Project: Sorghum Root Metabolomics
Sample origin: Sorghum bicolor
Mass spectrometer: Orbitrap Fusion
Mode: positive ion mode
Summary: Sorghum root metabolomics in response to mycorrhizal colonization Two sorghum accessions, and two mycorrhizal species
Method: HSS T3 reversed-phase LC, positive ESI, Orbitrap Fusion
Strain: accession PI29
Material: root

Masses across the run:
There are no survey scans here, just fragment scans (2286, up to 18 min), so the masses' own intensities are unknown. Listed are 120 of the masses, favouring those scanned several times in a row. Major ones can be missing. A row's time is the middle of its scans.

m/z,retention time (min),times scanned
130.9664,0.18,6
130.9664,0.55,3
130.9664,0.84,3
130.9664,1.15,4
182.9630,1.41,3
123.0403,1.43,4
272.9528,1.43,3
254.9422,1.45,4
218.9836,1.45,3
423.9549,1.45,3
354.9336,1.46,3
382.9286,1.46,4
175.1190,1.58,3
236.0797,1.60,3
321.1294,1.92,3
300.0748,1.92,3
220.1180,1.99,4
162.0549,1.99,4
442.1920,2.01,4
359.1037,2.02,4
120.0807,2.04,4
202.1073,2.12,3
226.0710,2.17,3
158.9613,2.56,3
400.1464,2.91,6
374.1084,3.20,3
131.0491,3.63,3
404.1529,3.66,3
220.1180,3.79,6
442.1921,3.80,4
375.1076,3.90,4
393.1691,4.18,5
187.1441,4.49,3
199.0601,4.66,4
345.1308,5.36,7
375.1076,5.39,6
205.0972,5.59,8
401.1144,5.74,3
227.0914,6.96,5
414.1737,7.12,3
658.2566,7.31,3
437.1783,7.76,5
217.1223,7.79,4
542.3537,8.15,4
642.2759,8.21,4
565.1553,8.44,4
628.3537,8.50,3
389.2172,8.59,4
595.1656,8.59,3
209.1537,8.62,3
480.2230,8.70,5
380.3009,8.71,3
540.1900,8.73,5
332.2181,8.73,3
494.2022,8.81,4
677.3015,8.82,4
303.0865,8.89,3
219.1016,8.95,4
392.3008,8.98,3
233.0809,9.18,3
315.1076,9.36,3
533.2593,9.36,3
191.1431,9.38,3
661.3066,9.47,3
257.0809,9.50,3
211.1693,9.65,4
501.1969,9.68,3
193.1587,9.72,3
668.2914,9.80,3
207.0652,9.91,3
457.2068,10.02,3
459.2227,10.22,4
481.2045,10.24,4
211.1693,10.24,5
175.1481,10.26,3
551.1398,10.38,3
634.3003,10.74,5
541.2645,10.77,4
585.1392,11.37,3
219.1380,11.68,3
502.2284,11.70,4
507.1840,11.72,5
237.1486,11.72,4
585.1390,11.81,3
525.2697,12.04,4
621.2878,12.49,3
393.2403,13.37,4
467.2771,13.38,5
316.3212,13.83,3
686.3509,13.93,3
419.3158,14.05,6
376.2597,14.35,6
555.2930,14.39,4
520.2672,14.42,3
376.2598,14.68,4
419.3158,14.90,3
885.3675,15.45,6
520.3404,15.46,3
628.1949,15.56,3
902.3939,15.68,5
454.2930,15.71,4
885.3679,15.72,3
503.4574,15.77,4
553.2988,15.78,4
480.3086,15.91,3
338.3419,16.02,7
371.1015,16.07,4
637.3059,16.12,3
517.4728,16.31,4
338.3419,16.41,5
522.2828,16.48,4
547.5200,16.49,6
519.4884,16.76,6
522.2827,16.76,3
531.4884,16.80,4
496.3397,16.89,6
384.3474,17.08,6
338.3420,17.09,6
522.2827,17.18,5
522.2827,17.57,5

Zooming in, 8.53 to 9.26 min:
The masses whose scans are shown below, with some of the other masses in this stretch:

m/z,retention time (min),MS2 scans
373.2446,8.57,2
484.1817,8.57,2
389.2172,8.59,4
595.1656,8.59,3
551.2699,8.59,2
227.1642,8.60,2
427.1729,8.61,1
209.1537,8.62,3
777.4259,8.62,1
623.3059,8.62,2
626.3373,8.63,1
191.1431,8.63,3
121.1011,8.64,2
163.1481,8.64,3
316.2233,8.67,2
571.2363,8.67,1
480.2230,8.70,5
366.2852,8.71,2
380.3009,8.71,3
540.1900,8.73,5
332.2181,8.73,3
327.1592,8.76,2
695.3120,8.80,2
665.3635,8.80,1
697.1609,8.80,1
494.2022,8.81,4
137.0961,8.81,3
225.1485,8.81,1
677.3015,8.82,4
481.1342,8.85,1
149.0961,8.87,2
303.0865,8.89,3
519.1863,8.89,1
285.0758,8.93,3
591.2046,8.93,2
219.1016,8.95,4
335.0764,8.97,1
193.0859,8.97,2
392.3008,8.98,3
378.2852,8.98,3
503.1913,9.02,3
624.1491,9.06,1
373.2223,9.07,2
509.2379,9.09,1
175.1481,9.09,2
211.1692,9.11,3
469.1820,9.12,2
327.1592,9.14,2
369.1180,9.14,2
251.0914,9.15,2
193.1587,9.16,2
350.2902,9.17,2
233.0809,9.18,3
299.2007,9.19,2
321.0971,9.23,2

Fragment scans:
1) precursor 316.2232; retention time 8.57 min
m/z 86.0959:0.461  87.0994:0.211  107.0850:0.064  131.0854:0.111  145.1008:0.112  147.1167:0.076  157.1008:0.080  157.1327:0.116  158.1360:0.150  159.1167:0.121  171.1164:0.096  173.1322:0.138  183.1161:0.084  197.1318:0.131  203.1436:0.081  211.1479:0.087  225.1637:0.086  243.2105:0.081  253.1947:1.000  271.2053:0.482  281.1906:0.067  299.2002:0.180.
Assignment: Composition C15H30N3O4+; not identified further. A better scan would help confirm this. Much of the strong signal is not assigned to this ion.

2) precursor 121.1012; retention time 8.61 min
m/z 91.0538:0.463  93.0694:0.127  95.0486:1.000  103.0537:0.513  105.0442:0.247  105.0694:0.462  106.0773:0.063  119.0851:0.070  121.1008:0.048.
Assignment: Composition C9H13+; not identified further. Much of the strong signal is not assigned to this ion.

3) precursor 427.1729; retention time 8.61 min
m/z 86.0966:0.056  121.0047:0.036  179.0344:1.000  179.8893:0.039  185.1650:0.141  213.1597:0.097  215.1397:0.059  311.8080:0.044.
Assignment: Composition C19H32KO8+; not identified further. This ion alone may not settle the call.

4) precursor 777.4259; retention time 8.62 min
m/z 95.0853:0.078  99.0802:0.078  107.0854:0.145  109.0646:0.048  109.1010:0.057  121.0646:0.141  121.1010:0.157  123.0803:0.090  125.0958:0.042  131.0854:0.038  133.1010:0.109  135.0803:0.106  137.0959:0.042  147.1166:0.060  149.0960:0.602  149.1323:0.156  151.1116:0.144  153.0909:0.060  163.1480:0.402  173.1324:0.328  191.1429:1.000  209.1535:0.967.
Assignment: By mass alone: 149.1323 C11H17+, 147.1166 C11H15+, 135.0803 C9H11O+, 133.1010 C10H13+, 123.0803 C8H11O+, 121.1010 C9H13+, 121.0646 C8H9O+, 109.1010 C8H13+, 107.0854 C8H11+, 99.0802 C6H11O+, 95.0853 C7H11+. No confident formula. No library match.

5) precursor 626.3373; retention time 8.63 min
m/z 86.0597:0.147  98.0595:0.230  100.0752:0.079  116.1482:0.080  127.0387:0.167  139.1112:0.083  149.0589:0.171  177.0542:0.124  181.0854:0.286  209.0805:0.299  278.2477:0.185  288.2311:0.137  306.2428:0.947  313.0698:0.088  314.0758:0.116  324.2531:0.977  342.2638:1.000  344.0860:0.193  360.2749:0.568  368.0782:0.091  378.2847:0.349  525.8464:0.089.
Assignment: By mass alone: 139.1112 C9H15O+, 127.0387 C6H7O3+, 100.0752 C5H10NO+, 98.0595 C5H8NO+, 86.0597 C4H8NO+. No confident formula. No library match.

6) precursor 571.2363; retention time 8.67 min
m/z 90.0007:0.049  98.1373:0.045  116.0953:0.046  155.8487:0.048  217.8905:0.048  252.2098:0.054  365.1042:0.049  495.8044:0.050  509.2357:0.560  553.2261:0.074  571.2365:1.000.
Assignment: Tentative composition C25H40NaO13+.

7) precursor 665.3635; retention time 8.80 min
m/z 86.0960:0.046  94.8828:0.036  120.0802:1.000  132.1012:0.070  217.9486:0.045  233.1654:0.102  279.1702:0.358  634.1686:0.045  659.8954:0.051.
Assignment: By mass alone: 132.1012 C6H14NO2+, 120.0802 C8H10N+. No confident formula. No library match.

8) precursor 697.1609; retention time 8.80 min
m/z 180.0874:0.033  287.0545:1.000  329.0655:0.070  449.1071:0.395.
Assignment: Ion C30H33O19+, likely [M+H]+ of C30H32O19; structure open. Likely class: Flavonoids.
Peak assignments:
449.1071 C21H21O11+
287.0545 C15H11O6+
Ranked candidates for C30H32O19 [M+H]+:
O=C(O)CC(=O)OCC1OC(OCC2OC(Oc3c(-c4ccc(O)cc4)oc4cc(O)cc(O)c4c3=O)C(O)C(O)C2O)C(O)C(O)C1O (in silico) (0.09)
O=C(O)CC(=O)OCC1OC(Oc2c(-c3ccc(OC4OC(CO)C(O)C(O)C4O)cc3)oc3cc(O)cc(O)c3c2=O)C(O)C(O)C1O (in silico) (0.04)
Kaempferol 3-(6''-malonylglucoside)-7-glucoside, O=C(O)CC(=O)OCC1OC(Oc2c(-c3ccc(O)cc3)oc3cc(OC4OC(CO)C(O)C(O)C4O)cc(O)c3c2=O)C(O)C(O)C1O (0.04)
not listed (0.83)

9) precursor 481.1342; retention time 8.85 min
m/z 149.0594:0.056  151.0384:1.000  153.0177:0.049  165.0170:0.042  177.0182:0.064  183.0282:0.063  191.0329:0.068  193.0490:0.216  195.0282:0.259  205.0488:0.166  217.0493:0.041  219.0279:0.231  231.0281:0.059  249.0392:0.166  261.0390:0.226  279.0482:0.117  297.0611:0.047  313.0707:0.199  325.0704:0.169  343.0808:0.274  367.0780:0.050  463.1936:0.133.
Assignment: Ion C22H25O12+, likely [M+H]+ of C22H24O12; structure open.
Peak assignments:
279.0482 C13H11O7+
261.0390 C13H9O6+
249.0392 C12H9O6+
231.0281 C12H7O5+
219.0279 C11H7O5+
217.0493 C12H9O4+
205.0488 C11H9O4+
195.0282 C9H7O5+
193.0490 C10H9O4+
191.0329 C10H7O4+
183.0282 C8H7O5+
177.0182 C9H5O4+
165.0170 C8H5O4+
153.0177 C7H5O4+
151.0384 C8H7O3+
149.0594 C9H9O2+

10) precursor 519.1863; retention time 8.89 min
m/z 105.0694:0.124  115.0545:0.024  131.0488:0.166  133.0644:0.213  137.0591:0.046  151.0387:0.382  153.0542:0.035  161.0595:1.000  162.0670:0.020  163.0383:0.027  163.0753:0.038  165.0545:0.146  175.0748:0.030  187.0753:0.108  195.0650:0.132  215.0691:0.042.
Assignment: Composition C26H31O11+; not identified further.
Peak assignments:
215.0691 C13H11O3+
195.0650 C10H11O4+
187.0753 C12H11O2+
165.0545 C9H9O3+
161.0595 C10H9O2+
151.0387 C8H7O3+
137.0591 C8H9O2+
133.0644 C9H9O+
131.0488 C9H7O+
105.0694 C8H9+

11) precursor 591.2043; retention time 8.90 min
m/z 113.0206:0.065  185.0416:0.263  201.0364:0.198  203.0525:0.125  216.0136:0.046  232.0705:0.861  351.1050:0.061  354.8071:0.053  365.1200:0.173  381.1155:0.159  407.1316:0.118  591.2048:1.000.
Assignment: Ion C27H36NaO13+, likely [M+Na]+ of C27H36O13; structure open.
Peak assignments:
591.2048 C27H36NaO13+ (precursor)
407.1316 C20H23O9+ (loss of C7H13NaO4)
381.1155 C18H21O9+
365.1200 C16H22NaO8+
351.1050 C17H19O8+
232.0705 C11H13NaO4+•
203.0525 C6H12NaO6+
201.0364 C6H10NaO6+
185.0416 C6H10NaO5+
113.0206 C3H6NaO3+
Ranked candidates for C27H36O13 [M+Na]+:
Guaiacylglycerol beta-sinapyl ether 7-O-glucoside, COc1cc(C(OC2OC(CO)C(O)C(O)C2O)C(CO)Oc2c(OC)cc(C=CCO)cc2OC)ccc1O (0.11)
COc1cc(C(O)C(COC2OC(CO)C(O)C(O)C2O)Oc2c(OC)cc(C=CCO)cc2OC)ccc1O (0.07)
Citrusin B, COc1cc(C(O)C(CO)Oc2c(OC)cc(C=CCO)cc2OC)ccc1OC1OC(CO)C(O)C(O)C1O (0.06)
not listed (0.76)

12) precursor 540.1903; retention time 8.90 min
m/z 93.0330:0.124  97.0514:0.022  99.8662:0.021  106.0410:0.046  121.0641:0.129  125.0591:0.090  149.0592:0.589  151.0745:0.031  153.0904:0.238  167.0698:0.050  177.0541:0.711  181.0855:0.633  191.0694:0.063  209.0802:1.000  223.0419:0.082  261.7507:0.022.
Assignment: By mass alone: 167.0698 C9H11O3+, 153.0904 C9H13O2+, 125.0591 C7H9O2+, 121.0641 C8H9O+, 93.0330 C6H5O+. Formula candidates: C19H35NNaO15+ 0.35; C25H34NO10S+ 0.32. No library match.

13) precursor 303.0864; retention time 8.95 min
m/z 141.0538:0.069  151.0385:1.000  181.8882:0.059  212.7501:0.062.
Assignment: Ion C16H15O6+, likely [M+H]+ of C16H14O6; structure open.
Peak assignments:
151.0385 C8H7O3+ (loss of C8H8O3)
141.0538 C7H9O3+ (loss of C9H6O3)
Ranked candidates for C16H14O6 [M+H]+:
COc1cc(C(=O)C(=O)c2ccc(O)c(OC)c2)ccc1O (0.24)
(4-formyl-2-methoxyphenyl) 4-hydroxy-3-methoxybenzoate, COc1cc(C(=O)Oc2ccc(C=O)cc2OC)ccc1O (0.04)
not listed (0.72)

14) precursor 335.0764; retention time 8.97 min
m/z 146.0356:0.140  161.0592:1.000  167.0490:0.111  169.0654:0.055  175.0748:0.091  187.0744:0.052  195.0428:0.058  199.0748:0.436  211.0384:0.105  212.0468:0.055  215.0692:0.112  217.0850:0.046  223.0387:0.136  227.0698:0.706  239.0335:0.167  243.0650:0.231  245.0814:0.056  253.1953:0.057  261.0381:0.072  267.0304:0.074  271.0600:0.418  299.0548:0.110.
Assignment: Ion C16H15O8+, likely [M+H]+ of C16H14O8; structure open.
Peak assignments:
271.0600 C15H11O5+ (loss of CH2O2 + H2O)
261.0381 C13H9O6+ (loss of C3H6O2)
243.0650 C14H11O4+ (loss of C2H4O4)
227.0698 C14H11O3+ (loss of C2H4O5)
217.0850 C13H13O3+ (loss of C3H2O5)
215.0692 C13H11O3+ (loss of C3H4O5)
211.0384 C13H7O3+ (loss of C3H8O5)
199.0748 C13H11O2+ (loss of C3H4O6)
195.0428 C13H7O2+ (loss of C3H8O6)
187.0744 C12H11O2+ (loss of C4H4O6)
175.0748 C11H11O2+ (loss of C5H4O6)
167.0490 C12H7O+ (loss of C4H8O7)
161.0592 C10H9O2+ (loss of C6H6O6)
146.0356 C9H6O2+•

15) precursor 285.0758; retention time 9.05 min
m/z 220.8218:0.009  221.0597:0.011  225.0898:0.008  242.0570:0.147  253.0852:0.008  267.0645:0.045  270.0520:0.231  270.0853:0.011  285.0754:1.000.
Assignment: [M+H]+ of C16H12O5; a weak lead is Acacetin, COc1ccc(-c2cc(=O)c3c(O)cc(O)cc3o2)cc1 or something close to it.
Peak assignments:
285.0754 C16H13O5+ (precursor)
270.0520 C15H10O5+•
267.0645 C16H11O4+ (loss of H2O)
242.0570 C14H10O4+•
221.0597 C15H9O2+ (loss of CH2O2 + H2O)
Ranked candidates for C16H12O5 [M+H]+:
Acacetin, COc1ccc(-c2cc(=O)c3c(O)cc(O)cc3o2)cc1 (0.21)
Genkwanin, COc1cc(O)c2c(=O)cc(-c3ccc(O)cc3)oc2c1 (0.08)
not listed (0.71)

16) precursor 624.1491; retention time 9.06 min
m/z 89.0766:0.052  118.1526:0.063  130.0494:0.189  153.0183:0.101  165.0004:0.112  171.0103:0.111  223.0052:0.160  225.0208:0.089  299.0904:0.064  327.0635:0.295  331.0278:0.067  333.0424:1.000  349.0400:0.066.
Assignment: Composition C26H30N3O13S+; not identified further. Likely class: Carboxylic acids and derivatives.
Peak assignments:
331.0278 C12H11O11+
225.0208 C10H9O4S+
223.0052 C10H7O4S+
171.0103 C7H7O3S+
165.0004 C8H5O2S+
153.0183 C7H5O4+
130.0494 C5H8NO3+

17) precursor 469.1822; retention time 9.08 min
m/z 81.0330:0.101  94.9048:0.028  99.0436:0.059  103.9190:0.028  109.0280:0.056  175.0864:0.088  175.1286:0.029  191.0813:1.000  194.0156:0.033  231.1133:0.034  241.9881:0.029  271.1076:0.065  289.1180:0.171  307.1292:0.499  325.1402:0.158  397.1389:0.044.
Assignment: Tentative composition C21H29N2O10+.
Peak assignments:
397.1389 C21H21N2O6+
289.1180 C15H17N2O4+ (loss of C6H12O6)
191.0813 C10H11N2O2+
175.0864 C10H11N2O+
109.0280 C6H5O2+
99.0436 C5H7O2+
81.0330 C5H5O+

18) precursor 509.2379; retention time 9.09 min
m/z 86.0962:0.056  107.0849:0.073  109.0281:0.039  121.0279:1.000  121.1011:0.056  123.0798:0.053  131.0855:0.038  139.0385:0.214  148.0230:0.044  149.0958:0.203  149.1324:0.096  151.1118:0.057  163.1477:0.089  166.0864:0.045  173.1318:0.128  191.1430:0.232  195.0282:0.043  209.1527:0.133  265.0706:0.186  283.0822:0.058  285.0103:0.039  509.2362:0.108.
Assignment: Composition C26H37O10+; not identified further.
Peak assignments:
509.2362 C26H37O10+ (precursor)
209.1527 C13H21O2+
195.0282 C9H7O5+
191.1430 C13H19O+
173.1318 C13H17+
163.1477 C12H19+
151.1118 C10H15O+
149.1324 C11H17+
149.0958 C10H13O+
139.0385 C7H7O3+
123.0798 C8H11O+
121.1011 C9H13+
121.0279 C7H5O2+
107.0849 C8H11+

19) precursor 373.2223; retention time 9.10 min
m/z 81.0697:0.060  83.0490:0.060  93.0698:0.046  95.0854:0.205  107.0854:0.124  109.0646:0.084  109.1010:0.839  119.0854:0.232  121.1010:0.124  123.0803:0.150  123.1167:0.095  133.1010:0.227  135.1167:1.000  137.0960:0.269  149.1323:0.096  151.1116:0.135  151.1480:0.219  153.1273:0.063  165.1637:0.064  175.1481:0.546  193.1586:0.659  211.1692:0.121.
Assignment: Ion C19H33O7+, likely [M+H]+ of C19H32O7; structure open. Likely class: Fatty Acyls.
Peak assignments:
211.1692 C13H23O2+ (loss of C6H10O5)
193.1586 C13H21O+ (loss of C6H12O6)
175.1481 C13H19+ (loss of C6H14O7)
165.1637 C12H21+
153.1273 C10H17O+
151.1480 C11H19+
151.1116 C10H15O+
149.1323 C11H17+
137.0960 C9H13O+
135.1167 C10H15+
133.1010 C10H13+
123.1167 C9H15+
123.0803 C8H11O+
121.1010 C9H13+
119.0854 C9H11+
109.1010 C8H13+
109.0646 C7H9O+
107.0854 C8H11+
95.0854 C7H11+
93.0698 C7H9+
83.0490 C5H7O+
81.0697 C6H9+
Ranked candidates for C19H32O7 [M+H]+:
CC1=CC(=O)CC(C)(C)C1CCC(C)OC1OC(CO)C(O)C(O)C1O (0.12)
not listed (0.88)

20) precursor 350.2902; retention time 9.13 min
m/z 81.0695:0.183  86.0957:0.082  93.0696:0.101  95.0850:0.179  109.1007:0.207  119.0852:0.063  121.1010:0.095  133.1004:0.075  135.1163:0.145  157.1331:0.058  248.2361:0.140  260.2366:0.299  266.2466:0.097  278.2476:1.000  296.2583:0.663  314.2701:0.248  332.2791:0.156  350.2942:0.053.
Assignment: Ion C18H40NO5+, likely [M+H]+ of C18H39NO5; structure open.
Peak assignments:
332.2791 C18H38NO4+ (loss of H2O)
278.2476 C18H32NO+
266.2466 C17H32NO+
260.2366 C18H30N+
248.2361 C17H30N+
135.1163 C10H15+
133.1004 C10H13+
121.1010 C9H13+
119.0852 C9H11+
109.1007 C8H13+
95.0850 C7H11+
93.0696 C7H9+
86.0957 C5H12N+
81.0695 C6H9+

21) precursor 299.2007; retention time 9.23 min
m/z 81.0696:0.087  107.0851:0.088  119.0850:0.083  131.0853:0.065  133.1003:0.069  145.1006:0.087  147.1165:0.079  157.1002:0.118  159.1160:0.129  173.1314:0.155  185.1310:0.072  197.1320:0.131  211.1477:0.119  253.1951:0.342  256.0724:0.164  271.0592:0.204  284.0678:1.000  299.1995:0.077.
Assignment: Composition C20H27O2+; not identified further.

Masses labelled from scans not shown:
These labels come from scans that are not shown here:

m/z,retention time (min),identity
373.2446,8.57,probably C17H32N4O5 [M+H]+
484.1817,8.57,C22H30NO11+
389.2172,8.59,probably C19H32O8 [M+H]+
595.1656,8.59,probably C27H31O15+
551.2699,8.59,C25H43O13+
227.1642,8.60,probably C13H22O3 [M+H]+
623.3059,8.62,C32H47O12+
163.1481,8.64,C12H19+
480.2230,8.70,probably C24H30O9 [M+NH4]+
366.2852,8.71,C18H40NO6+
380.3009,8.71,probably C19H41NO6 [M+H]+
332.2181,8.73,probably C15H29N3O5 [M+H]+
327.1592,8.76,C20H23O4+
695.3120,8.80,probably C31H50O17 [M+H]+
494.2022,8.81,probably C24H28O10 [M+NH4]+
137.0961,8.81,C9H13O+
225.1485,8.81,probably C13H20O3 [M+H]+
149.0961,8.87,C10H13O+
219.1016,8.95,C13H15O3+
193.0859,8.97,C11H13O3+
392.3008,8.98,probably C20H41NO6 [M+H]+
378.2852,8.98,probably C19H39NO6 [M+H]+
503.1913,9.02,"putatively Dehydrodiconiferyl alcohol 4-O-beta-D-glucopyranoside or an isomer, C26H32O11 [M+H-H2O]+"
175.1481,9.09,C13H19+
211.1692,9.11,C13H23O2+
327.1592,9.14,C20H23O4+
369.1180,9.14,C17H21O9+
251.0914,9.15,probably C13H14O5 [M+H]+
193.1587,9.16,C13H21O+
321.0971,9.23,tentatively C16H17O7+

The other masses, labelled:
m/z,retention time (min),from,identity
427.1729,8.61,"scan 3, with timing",probably [M+K]+ of the molecule that gives 389.2172 (C19H32O8)
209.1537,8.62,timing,probably [M+H-H2O]+ of the molecule that gives 227.1642 (C13H22O3)
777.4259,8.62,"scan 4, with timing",probably [2M+H]+ of the molecule that gives 389.2172 (C19H32O8)
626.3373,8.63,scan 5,unassigned
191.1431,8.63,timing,probably [M+H-2H2O]+ of the molecule that gives 227.1642 (C13H22O3)
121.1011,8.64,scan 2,probably C9H13+ (the spectrum may be mixed)
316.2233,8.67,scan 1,probably C15H30N3O4+ (the spectrum may be mixed)
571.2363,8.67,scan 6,tentatively C25H40NaO13+
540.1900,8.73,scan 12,unassigned
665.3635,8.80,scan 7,unassigned
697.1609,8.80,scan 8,probably C30H32O19 [M+H]+
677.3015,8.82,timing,probably [M+H-H2O]+ of the molecule that gives 695.3120 (C31H50O17)
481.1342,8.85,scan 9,probably C22H24O12 [M+H]+
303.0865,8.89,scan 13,probably C16H14O6 [M+H]+
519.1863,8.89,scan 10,C26H31O11+
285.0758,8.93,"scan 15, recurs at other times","tentatively Acacetin or an isomer, C16H12O5 [M+H]+ (perhaps background, or a peak's tail)"
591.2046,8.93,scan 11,probably C27H36O13 [M+Na]+
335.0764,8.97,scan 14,probably C16H14O8 [M+H]+
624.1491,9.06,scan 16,C26H30N3O13S+
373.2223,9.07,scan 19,probably C19H32O7 [M+H]+
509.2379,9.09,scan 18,C26H37O10+
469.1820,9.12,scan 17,tentatively C21H29N2O10+
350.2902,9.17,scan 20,probably C18H39NO5 [M+H]+
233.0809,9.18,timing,probably [M+H-H2O]+ of the molecule that gives 251.0914 (C13H14O5)
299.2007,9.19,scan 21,probably C20H27O2+

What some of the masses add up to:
- At 8.59 min, 3 masses probably come from one molecule, C19H32O8: 389.2172 [M+H]+, 427.1729 [M+K]+ and 777.4259 [2M+H]+.
- At 8.60 min, 3 masses probably come from one molecule, C13H22O3: 227.1642 [M+H]+, 209.1537 [M+H-H2O]+ and 191.1431 [M+H-2H2O]+.
- At 8.80 min, 2 masses probably come from one molecule, C31H50O17: 695.3120 [M+H]+ and 677.3015 [M+H-H2O]+.
- At 9.15 min, 2 masses probably come from one molecule, C13H14O5: 251.0914 [M+H]+ and 233.0809 [M+H-H2O]+.